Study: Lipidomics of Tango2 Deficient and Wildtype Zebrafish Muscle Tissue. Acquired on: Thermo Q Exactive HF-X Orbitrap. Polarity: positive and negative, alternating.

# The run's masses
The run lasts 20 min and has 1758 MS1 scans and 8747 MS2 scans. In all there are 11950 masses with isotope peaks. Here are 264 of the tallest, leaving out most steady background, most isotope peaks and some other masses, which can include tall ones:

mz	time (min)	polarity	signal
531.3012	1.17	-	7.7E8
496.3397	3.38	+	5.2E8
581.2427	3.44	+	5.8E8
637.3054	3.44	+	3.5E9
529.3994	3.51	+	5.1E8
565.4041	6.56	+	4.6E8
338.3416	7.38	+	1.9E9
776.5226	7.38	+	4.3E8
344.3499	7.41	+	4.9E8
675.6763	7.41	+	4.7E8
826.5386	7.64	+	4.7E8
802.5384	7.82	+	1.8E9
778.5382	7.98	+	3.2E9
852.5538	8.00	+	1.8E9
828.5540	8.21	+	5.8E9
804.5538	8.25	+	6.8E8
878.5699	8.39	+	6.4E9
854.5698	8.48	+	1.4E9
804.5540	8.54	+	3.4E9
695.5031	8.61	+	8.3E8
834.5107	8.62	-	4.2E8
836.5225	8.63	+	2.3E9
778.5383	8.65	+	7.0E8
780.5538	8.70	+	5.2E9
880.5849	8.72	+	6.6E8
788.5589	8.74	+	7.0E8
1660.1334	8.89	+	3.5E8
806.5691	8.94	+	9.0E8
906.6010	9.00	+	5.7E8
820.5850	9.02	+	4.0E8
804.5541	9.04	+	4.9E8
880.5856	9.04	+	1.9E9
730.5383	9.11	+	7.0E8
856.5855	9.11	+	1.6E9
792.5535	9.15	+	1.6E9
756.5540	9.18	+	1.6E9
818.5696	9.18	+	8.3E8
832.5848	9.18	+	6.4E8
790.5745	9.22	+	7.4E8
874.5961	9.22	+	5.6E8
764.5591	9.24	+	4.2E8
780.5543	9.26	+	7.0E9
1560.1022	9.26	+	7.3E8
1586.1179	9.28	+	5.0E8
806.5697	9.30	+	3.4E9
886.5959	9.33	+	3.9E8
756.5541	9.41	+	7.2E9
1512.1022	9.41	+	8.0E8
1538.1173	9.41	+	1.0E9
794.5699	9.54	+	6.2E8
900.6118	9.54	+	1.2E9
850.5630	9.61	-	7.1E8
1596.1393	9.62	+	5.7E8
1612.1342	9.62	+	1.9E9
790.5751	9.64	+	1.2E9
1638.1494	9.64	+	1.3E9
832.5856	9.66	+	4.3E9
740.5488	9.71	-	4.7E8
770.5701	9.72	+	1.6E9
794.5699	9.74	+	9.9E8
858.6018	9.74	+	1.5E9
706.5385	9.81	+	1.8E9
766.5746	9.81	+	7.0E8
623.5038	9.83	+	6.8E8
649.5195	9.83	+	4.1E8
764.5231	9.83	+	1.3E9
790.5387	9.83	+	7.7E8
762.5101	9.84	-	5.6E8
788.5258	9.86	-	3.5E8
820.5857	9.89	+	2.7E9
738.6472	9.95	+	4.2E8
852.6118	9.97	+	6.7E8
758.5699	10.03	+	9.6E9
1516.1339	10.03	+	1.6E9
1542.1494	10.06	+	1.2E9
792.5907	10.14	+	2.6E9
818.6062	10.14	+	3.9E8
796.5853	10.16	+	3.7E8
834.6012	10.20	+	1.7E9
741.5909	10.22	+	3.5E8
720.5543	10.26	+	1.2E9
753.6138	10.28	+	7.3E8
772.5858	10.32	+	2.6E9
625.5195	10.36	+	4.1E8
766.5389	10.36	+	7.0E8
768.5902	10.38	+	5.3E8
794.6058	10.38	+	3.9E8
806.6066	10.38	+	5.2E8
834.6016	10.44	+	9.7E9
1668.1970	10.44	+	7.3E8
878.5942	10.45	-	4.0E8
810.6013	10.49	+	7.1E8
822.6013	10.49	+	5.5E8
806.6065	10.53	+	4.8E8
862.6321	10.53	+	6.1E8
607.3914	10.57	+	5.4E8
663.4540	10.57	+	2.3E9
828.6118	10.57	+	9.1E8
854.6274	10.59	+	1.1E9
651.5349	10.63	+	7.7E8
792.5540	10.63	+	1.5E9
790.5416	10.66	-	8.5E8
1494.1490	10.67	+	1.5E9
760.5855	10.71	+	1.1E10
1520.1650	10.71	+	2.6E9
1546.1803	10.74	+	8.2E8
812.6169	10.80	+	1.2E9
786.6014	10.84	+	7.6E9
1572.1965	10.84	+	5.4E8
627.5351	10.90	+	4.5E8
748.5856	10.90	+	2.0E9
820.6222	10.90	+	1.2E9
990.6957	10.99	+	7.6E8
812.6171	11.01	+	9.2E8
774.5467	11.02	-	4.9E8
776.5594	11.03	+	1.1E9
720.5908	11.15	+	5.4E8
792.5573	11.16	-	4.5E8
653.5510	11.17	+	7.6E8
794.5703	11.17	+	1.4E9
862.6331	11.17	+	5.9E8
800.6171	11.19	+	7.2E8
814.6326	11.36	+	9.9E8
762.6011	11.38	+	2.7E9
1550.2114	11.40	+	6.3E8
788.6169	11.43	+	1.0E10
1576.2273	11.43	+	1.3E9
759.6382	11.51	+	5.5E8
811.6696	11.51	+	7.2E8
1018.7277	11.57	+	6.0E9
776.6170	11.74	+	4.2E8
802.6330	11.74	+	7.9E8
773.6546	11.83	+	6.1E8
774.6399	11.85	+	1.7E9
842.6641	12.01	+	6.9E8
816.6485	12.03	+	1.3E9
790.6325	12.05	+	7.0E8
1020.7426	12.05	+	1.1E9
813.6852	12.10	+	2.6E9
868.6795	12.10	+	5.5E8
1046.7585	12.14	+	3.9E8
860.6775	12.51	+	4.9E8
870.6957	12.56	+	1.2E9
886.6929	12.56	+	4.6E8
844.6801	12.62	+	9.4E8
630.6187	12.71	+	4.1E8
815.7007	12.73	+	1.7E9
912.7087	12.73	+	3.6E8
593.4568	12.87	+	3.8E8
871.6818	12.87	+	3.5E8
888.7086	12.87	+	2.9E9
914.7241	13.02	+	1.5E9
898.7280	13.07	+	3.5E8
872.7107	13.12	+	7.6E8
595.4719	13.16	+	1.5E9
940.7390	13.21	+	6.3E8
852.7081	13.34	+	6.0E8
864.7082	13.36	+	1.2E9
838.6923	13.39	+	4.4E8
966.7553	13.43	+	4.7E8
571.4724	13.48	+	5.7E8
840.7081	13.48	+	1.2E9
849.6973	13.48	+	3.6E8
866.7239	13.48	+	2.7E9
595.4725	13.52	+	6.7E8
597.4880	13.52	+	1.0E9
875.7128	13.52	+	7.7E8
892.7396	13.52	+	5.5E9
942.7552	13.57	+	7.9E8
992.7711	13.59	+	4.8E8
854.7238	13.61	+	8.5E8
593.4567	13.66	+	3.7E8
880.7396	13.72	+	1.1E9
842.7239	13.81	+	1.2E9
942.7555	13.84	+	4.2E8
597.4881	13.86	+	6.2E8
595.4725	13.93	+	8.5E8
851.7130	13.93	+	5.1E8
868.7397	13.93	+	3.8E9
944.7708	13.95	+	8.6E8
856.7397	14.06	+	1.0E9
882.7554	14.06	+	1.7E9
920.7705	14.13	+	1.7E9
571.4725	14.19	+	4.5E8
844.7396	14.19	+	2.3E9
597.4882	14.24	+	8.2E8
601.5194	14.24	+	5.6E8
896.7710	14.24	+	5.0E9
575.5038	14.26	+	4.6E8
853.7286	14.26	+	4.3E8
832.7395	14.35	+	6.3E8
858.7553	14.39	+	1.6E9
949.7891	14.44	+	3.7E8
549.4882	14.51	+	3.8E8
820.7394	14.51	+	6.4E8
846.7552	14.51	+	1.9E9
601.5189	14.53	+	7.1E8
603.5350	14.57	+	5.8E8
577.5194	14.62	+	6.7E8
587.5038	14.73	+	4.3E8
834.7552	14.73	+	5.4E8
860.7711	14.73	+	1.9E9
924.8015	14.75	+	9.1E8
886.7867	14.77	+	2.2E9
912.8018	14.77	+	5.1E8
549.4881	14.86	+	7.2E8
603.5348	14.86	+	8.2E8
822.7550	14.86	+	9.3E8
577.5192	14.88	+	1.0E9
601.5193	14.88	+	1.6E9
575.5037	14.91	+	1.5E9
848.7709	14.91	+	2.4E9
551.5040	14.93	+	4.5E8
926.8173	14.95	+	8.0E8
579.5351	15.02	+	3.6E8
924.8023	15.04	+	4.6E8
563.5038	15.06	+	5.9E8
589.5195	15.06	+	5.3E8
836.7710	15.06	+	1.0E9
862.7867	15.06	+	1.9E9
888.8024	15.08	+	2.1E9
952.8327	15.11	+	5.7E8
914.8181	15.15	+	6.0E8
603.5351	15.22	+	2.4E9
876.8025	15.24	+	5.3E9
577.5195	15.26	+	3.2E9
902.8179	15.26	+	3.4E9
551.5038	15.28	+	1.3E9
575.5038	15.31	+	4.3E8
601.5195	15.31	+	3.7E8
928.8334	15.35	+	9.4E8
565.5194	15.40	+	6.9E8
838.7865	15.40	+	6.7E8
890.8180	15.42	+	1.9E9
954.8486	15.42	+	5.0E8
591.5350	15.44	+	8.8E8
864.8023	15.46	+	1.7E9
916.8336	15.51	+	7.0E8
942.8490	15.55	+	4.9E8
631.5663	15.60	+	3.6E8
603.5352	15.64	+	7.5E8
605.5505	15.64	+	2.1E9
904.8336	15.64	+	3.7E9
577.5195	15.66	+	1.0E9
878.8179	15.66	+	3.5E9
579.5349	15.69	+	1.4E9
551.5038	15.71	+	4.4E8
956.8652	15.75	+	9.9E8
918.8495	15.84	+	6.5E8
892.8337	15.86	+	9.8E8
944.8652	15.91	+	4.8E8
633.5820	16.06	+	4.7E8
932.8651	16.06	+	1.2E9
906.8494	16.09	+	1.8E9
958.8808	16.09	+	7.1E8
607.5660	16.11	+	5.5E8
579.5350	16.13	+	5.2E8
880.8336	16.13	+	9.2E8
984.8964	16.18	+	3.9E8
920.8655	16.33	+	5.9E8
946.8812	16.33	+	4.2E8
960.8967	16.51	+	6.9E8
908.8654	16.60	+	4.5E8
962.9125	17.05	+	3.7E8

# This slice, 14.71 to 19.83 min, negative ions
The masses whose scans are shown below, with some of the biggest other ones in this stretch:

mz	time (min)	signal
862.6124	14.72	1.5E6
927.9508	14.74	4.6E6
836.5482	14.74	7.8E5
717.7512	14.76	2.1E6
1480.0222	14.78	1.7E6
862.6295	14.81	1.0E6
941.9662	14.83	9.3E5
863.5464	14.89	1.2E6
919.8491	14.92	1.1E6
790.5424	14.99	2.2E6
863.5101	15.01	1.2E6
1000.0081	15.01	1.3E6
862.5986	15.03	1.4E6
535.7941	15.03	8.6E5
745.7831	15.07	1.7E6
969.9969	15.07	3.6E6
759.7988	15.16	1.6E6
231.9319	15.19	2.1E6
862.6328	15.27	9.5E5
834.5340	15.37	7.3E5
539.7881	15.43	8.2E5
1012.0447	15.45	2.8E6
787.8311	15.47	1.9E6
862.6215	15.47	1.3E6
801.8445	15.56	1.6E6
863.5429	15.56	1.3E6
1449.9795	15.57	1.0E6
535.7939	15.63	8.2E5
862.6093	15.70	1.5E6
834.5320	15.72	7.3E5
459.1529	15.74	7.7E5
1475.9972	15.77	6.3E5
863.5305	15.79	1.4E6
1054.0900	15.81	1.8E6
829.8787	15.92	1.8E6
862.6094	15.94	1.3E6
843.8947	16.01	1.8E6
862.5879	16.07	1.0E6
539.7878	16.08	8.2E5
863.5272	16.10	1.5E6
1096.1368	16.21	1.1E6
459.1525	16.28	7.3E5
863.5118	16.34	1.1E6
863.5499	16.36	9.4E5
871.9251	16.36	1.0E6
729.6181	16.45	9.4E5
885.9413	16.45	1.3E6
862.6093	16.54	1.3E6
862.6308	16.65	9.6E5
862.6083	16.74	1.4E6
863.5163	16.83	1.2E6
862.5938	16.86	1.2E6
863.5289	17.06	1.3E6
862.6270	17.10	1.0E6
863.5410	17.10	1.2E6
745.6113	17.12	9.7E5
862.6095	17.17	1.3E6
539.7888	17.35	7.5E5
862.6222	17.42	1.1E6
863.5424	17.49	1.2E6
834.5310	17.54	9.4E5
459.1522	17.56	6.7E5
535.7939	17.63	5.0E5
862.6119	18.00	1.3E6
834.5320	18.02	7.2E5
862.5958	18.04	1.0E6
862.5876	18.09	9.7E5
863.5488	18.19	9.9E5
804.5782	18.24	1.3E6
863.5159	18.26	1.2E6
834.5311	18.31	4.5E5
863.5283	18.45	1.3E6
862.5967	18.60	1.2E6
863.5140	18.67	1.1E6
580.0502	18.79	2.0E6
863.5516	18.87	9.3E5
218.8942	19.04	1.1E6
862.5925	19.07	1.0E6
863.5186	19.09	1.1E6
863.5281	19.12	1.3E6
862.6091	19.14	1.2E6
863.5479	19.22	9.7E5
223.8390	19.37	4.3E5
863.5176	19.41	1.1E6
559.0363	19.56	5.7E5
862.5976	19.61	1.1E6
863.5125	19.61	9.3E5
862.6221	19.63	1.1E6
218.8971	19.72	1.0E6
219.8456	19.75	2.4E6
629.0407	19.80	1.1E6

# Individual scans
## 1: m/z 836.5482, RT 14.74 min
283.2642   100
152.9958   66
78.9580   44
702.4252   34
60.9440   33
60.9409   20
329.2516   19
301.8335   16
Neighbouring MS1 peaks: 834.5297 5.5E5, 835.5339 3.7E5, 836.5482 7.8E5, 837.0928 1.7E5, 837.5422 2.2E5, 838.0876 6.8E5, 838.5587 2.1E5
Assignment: The ion is C46H79NO10P-.

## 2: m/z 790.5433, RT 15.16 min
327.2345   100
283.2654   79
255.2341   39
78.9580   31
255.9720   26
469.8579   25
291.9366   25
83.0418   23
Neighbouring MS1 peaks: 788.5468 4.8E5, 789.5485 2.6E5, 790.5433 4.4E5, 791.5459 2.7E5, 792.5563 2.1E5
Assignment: C45H77NO8P-; most likely C45H78NO8P as [M-H]-. No structure assigned. Class: Glycerophospholipids.
Peak assignments: 327.2345 = C22H31O2-; 283.2654 = C18H35O2-; 255.2341 = C16H31O2-

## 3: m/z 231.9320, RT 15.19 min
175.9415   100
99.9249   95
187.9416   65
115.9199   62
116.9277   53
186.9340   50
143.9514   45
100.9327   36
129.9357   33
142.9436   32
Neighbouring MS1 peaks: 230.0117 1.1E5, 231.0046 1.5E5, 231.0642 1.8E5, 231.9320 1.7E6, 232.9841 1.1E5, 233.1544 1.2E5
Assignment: Reads as inorganic or metal-containing ion.

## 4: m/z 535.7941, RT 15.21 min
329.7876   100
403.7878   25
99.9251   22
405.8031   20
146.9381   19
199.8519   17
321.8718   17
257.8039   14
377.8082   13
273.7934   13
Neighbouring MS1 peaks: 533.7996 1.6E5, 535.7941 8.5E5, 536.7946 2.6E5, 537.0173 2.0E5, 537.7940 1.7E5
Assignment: Reads as inorganic or metal-containing ion.

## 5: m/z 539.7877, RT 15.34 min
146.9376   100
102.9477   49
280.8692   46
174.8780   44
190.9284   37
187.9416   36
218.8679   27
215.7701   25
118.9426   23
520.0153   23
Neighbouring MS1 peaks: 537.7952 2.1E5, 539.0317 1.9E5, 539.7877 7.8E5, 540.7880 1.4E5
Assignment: Reads as inorganic or metal-containing ion.

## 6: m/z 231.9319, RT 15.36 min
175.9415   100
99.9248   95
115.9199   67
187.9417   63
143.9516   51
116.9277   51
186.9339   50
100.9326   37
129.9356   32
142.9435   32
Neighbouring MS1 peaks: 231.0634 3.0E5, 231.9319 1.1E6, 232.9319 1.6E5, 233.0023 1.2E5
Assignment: Reads as inorganic or metal-containing ion.

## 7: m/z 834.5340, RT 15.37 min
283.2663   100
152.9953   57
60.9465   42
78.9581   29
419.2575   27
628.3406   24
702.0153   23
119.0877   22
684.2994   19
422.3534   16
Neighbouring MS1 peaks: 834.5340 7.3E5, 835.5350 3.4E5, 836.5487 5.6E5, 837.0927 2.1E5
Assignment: C46H77NO10P-; most likely C46H78NO10P as [M-H]-. No structure assigned. Class: Glycerophospholipids.
Peak assignments: 628.3406 = C32H53O10P-•; 419.2575 = C21H40O6P-; 283.2663 = C18H35O2-; 119.0877 = C9H11-

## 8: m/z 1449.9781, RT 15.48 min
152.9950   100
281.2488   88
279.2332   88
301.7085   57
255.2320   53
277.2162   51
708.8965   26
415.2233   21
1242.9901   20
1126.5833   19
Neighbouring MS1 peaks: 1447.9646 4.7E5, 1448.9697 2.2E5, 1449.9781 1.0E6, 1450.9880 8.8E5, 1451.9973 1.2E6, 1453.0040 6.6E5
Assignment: C81H143O17P2-; most likely C81H144O17P2 as [M-H]-. No structure assigned.

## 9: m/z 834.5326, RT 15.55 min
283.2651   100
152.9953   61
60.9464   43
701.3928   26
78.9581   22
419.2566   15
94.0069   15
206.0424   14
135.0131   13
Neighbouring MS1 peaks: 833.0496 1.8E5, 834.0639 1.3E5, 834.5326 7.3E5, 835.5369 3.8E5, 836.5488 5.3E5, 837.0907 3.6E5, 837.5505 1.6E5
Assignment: C46H77NO10P-; most likely C46H78NO10P as [M-H]-. No structure assigned.

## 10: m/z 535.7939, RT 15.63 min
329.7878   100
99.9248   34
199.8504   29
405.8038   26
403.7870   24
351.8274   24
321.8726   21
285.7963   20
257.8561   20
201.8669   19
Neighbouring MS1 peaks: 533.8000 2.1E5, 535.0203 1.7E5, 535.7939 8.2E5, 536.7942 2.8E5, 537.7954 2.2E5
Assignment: Reads as inorganic or metal-containing ion.

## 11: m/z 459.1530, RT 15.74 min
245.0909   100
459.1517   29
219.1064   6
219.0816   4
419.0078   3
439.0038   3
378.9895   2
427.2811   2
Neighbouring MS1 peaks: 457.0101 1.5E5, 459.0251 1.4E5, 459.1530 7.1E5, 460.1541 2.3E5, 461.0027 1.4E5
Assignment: Tentative formulas, best first: C21H23N4O8-, score 0.41. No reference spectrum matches.

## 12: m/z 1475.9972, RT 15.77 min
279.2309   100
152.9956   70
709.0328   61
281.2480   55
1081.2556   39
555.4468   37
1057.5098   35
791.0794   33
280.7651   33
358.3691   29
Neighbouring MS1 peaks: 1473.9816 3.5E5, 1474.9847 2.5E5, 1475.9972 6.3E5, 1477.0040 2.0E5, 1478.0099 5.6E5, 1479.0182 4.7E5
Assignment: Ion formula probably C83H145O17P2-. Much of the strong signal is not assigned to this ion.

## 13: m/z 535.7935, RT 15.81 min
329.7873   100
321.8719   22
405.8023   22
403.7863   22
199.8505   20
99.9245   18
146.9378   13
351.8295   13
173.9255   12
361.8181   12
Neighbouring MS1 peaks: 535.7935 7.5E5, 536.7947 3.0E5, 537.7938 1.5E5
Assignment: Reads as inorganic or metal-containing ion.

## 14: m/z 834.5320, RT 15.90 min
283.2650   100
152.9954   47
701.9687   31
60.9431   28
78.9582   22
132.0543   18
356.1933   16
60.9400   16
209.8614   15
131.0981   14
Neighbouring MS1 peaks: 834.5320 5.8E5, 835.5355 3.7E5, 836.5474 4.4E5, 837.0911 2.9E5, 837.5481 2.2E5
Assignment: C46H77NO10P-; most likely C46H78NO10P as [M-H]-. No structure assigned.

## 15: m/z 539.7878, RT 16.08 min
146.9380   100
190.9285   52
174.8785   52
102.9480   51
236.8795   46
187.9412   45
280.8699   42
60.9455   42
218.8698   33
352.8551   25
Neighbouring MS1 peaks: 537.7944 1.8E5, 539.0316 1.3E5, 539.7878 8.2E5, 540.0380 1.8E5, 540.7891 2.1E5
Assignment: Reads as inorganic or metal-containing ion.

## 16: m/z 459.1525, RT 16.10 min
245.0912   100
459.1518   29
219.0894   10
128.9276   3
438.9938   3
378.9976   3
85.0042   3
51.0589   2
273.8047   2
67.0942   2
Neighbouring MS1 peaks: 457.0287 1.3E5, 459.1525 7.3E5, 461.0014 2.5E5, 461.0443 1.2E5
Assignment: Tentative formulas, best first: C21H23N4O8-, score 0.48. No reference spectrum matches.

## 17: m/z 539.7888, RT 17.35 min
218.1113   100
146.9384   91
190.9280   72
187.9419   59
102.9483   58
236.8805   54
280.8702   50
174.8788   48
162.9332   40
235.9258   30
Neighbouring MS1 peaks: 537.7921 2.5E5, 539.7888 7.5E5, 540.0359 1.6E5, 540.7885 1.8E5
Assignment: Reads as inorganic or metal-containing ion.

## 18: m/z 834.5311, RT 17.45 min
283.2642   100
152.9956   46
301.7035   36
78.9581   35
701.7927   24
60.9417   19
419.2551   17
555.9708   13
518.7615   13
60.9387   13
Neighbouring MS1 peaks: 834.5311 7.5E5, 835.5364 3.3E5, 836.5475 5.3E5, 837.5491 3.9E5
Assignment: Ion formula probably C46H77NO10P-.

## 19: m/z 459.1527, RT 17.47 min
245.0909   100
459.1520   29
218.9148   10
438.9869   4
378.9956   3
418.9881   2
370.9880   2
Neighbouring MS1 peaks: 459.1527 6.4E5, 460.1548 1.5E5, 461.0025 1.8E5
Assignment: Tentative formulas, best first: C21H23N4O8-, score 0.12. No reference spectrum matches.

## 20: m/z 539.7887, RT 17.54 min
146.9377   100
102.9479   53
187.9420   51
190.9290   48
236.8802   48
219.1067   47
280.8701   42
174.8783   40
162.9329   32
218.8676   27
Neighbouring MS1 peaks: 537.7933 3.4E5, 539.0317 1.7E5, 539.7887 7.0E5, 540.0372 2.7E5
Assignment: Reads as inorganic or metal-containing ion.

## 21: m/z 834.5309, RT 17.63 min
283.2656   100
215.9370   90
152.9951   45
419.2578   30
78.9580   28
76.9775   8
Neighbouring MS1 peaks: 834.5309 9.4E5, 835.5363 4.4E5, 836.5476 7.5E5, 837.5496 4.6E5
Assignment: The ion is C46H77NO10P-. This scan alone may not settle the call.

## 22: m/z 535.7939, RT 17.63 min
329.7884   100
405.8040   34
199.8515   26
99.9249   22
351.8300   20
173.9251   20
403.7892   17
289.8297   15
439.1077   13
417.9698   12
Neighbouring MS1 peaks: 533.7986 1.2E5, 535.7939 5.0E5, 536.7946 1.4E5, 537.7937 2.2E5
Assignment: Reads as inorganic or metal-containing ion.

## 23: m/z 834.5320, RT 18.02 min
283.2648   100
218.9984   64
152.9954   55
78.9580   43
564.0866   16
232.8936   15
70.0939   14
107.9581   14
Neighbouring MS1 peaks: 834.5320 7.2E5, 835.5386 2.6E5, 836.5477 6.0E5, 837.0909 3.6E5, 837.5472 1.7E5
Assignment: The ion is C46H77NO10P-. This scan alone may not settle the call.

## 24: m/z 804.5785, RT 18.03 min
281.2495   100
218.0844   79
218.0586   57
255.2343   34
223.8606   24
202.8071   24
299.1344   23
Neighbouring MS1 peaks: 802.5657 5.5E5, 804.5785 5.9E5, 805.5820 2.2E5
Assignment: Likely the lipid PC 34:1 (C42H82NO8P, [M+HCOO]-). This scan alone may not settle the call.
Peak assignments: 281.2495 = C18H33O2-; 255.2343 = C16H31O2-; 218.0586 = C12H10O4-•

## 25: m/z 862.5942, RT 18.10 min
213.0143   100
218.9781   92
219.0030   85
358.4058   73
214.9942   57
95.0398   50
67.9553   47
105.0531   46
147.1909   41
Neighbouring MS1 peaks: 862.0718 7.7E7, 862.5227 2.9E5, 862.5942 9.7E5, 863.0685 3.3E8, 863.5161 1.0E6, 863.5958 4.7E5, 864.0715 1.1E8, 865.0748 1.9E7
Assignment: Ion formula probably C49H85NO9P-. This scan alone may not settle the call. The spectrum may be mixed.

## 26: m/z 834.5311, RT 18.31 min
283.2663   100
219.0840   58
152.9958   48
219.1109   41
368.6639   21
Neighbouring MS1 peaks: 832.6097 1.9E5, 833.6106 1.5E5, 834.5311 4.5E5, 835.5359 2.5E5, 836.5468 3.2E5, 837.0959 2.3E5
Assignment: C46H77NO10P-; most likely C46H78NO10P as [M-H]-. No structure assigned. Class: Glycerophospholipids. This scan alone may not settle the call.
Peak assignments: 283.2663 = C18H35O2-; 152.9958 = C3H6O5P-

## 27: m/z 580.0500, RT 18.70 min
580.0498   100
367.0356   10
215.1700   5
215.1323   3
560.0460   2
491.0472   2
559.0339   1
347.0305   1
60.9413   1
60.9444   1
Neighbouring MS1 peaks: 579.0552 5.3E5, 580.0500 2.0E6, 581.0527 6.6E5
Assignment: Losses from the precursor: HF to 560.0460. Formula: undetermined. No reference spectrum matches.

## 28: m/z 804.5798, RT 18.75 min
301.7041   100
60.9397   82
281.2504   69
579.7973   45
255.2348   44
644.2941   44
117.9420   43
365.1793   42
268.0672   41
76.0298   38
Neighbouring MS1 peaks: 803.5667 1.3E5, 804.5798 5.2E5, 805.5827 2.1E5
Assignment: Ion formula probably C43H83NO10P-. This scan alone may not settle the call. Much of the strong signal is not assigned to this ion.

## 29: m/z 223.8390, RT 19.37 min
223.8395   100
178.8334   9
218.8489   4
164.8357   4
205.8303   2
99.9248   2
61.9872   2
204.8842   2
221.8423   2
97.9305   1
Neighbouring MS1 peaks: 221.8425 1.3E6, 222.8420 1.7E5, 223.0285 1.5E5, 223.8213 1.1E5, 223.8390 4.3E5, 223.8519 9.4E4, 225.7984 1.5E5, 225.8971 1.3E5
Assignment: Reads as inorganic or metal-containing ion.

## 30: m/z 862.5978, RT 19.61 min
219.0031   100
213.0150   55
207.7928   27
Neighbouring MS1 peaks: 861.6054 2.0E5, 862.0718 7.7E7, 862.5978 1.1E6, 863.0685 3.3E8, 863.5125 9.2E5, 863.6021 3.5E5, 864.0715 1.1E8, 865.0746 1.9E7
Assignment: Ion formula probably C49H85NO9P-. The spectrum may be mixed.

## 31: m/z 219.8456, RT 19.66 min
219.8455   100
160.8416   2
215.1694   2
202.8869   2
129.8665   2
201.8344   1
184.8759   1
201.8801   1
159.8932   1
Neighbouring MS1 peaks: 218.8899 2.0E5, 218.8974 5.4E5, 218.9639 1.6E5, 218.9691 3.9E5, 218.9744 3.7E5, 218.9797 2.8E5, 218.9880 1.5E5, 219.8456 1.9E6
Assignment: Reads as inorganic or metal-containing ion.

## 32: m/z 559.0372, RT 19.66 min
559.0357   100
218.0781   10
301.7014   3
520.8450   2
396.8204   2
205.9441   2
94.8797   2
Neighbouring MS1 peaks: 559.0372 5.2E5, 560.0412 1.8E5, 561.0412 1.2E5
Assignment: Reads as inorganic or metal-containing ion.

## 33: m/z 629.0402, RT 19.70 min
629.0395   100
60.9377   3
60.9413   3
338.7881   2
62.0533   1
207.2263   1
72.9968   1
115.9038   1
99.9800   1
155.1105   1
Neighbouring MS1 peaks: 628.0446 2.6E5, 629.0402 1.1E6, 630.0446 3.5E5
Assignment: Reads as inorganic or metal-containing ion.

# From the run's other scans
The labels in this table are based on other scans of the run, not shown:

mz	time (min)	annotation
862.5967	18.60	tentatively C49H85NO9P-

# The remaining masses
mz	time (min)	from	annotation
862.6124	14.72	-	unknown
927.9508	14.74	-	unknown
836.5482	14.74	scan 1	probably C46H79NO10P-
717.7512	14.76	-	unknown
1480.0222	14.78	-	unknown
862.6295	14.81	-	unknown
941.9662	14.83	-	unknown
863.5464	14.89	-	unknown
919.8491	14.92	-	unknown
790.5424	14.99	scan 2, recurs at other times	probably C45H78NO8P [M-H]- (perhaps background, or a peak's tail)
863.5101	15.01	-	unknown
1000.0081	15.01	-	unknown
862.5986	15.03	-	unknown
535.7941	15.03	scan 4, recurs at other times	probably an inorganic or metal-containing ion (perhaps background, or a peak's tail)
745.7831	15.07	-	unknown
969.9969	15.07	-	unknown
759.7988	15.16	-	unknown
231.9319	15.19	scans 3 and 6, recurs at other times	probably an inorganic or metal-containing ion (perhaps background, or a peak's tail)
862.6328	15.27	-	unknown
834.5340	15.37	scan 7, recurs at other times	probably C46H78NO10P [M-H]- (perhaps background, or a peak's tail)
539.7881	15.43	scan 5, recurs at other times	probably an inorganic or metal-containing ion (perhaps background, or a peak's tail)
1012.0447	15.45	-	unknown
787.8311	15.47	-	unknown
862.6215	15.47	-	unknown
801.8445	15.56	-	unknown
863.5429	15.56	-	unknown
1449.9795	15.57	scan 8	probably C81H144O17P2 [M-H]-
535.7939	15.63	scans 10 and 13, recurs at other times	probably an inorganic or metal-containing ion (perhaps background, or a peak's tail)
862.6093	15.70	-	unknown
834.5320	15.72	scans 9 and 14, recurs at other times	probably C46H78NO10P [M-H]- (perhaps background, or a peak's tail)
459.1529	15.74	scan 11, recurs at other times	unknown (perhaps background, or a peak's tail)
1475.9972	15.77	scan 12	tentatively C83H145O17P2- (the spectrum may be mixed)
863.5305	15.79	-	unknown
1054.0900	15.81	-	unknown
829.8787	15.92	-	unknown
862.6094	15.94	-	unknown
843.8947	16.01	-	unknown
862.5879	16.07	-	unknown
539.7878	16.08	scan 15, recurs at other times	probably an inorganic or metal-containing ion (perhaps background, or a peak's tail)
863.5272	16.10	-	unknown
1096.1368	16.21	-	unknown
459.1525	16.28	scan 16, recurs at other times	unknown (perhaps background, or a peak's tail)
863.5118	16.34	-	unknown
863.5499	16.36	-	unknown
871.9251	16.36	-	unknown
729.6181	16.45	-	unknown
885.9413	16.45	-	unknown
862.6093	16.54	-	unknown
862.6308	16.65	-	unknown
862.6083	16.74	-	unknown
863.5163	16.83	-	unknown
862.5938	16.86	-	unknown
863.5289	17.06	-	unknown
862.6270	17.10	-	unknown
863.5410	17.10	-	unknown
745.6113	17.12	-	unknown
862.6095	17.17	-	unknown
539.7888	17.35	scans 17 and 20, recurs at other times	probably an inorganic or metal-containing ion (perhaps background, or a peak's tail)
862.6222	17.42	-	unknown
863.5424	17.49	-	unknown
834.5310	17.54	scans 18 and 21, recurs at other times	tentatively C46H77NO10P- (perhaps background, or a peak's tail)
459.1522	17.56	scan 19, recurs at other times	unknown (perhaps background, or a peak's tail)
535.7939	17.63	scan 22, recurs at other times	probably an inorganic or metal-containing ion (perhaps background, or a peak's tail)
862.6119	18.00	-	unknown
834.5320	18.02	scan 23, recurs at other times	probably C46H77NO10P- (perhaps background, or a peak's tail)
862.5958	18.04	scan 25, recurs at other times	tentatively C49H85NO9P- (the spectrum may be mixed) (perhaps background, or a peak's tail)
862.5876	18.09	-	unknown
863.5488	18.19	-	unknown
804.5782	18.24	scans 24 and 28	likely PC 34:1, C42H82NO8P [M+HCOO]-
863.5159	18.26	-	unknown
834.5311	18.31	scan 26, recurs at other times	probably C46H78NO10P [M-H]- (perhaps background, or a peak's tail)
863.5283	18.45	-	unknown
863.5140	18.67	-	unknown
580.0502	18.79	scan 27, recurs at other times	unknown (perhaps background, or a peak's tail)
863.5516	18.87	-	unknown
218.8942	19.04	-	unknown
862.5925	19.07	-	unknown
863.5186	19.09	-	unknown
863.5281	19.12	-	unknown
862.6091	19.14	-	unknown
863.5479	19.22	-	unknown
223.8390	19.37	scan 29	probably an inorganic or metal-containing ion
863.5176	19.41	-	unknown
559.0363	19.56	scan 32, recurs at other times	probably an inorganic or metal-containing ion (perhaps background, or a peak's tail)
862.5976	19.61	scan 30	tentatively C49H85NO9P- (the spectrum may be mixed)
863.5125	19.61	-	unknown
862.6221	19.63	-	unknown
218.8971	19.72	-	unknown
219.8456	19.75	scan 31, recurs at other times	probably an inorganic or metal-containing ion (perhaps background, or a peak's tail)
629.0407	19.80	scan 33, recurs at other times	probably an inorganic or metal-containing ion (perhaps background, or a peak's tail)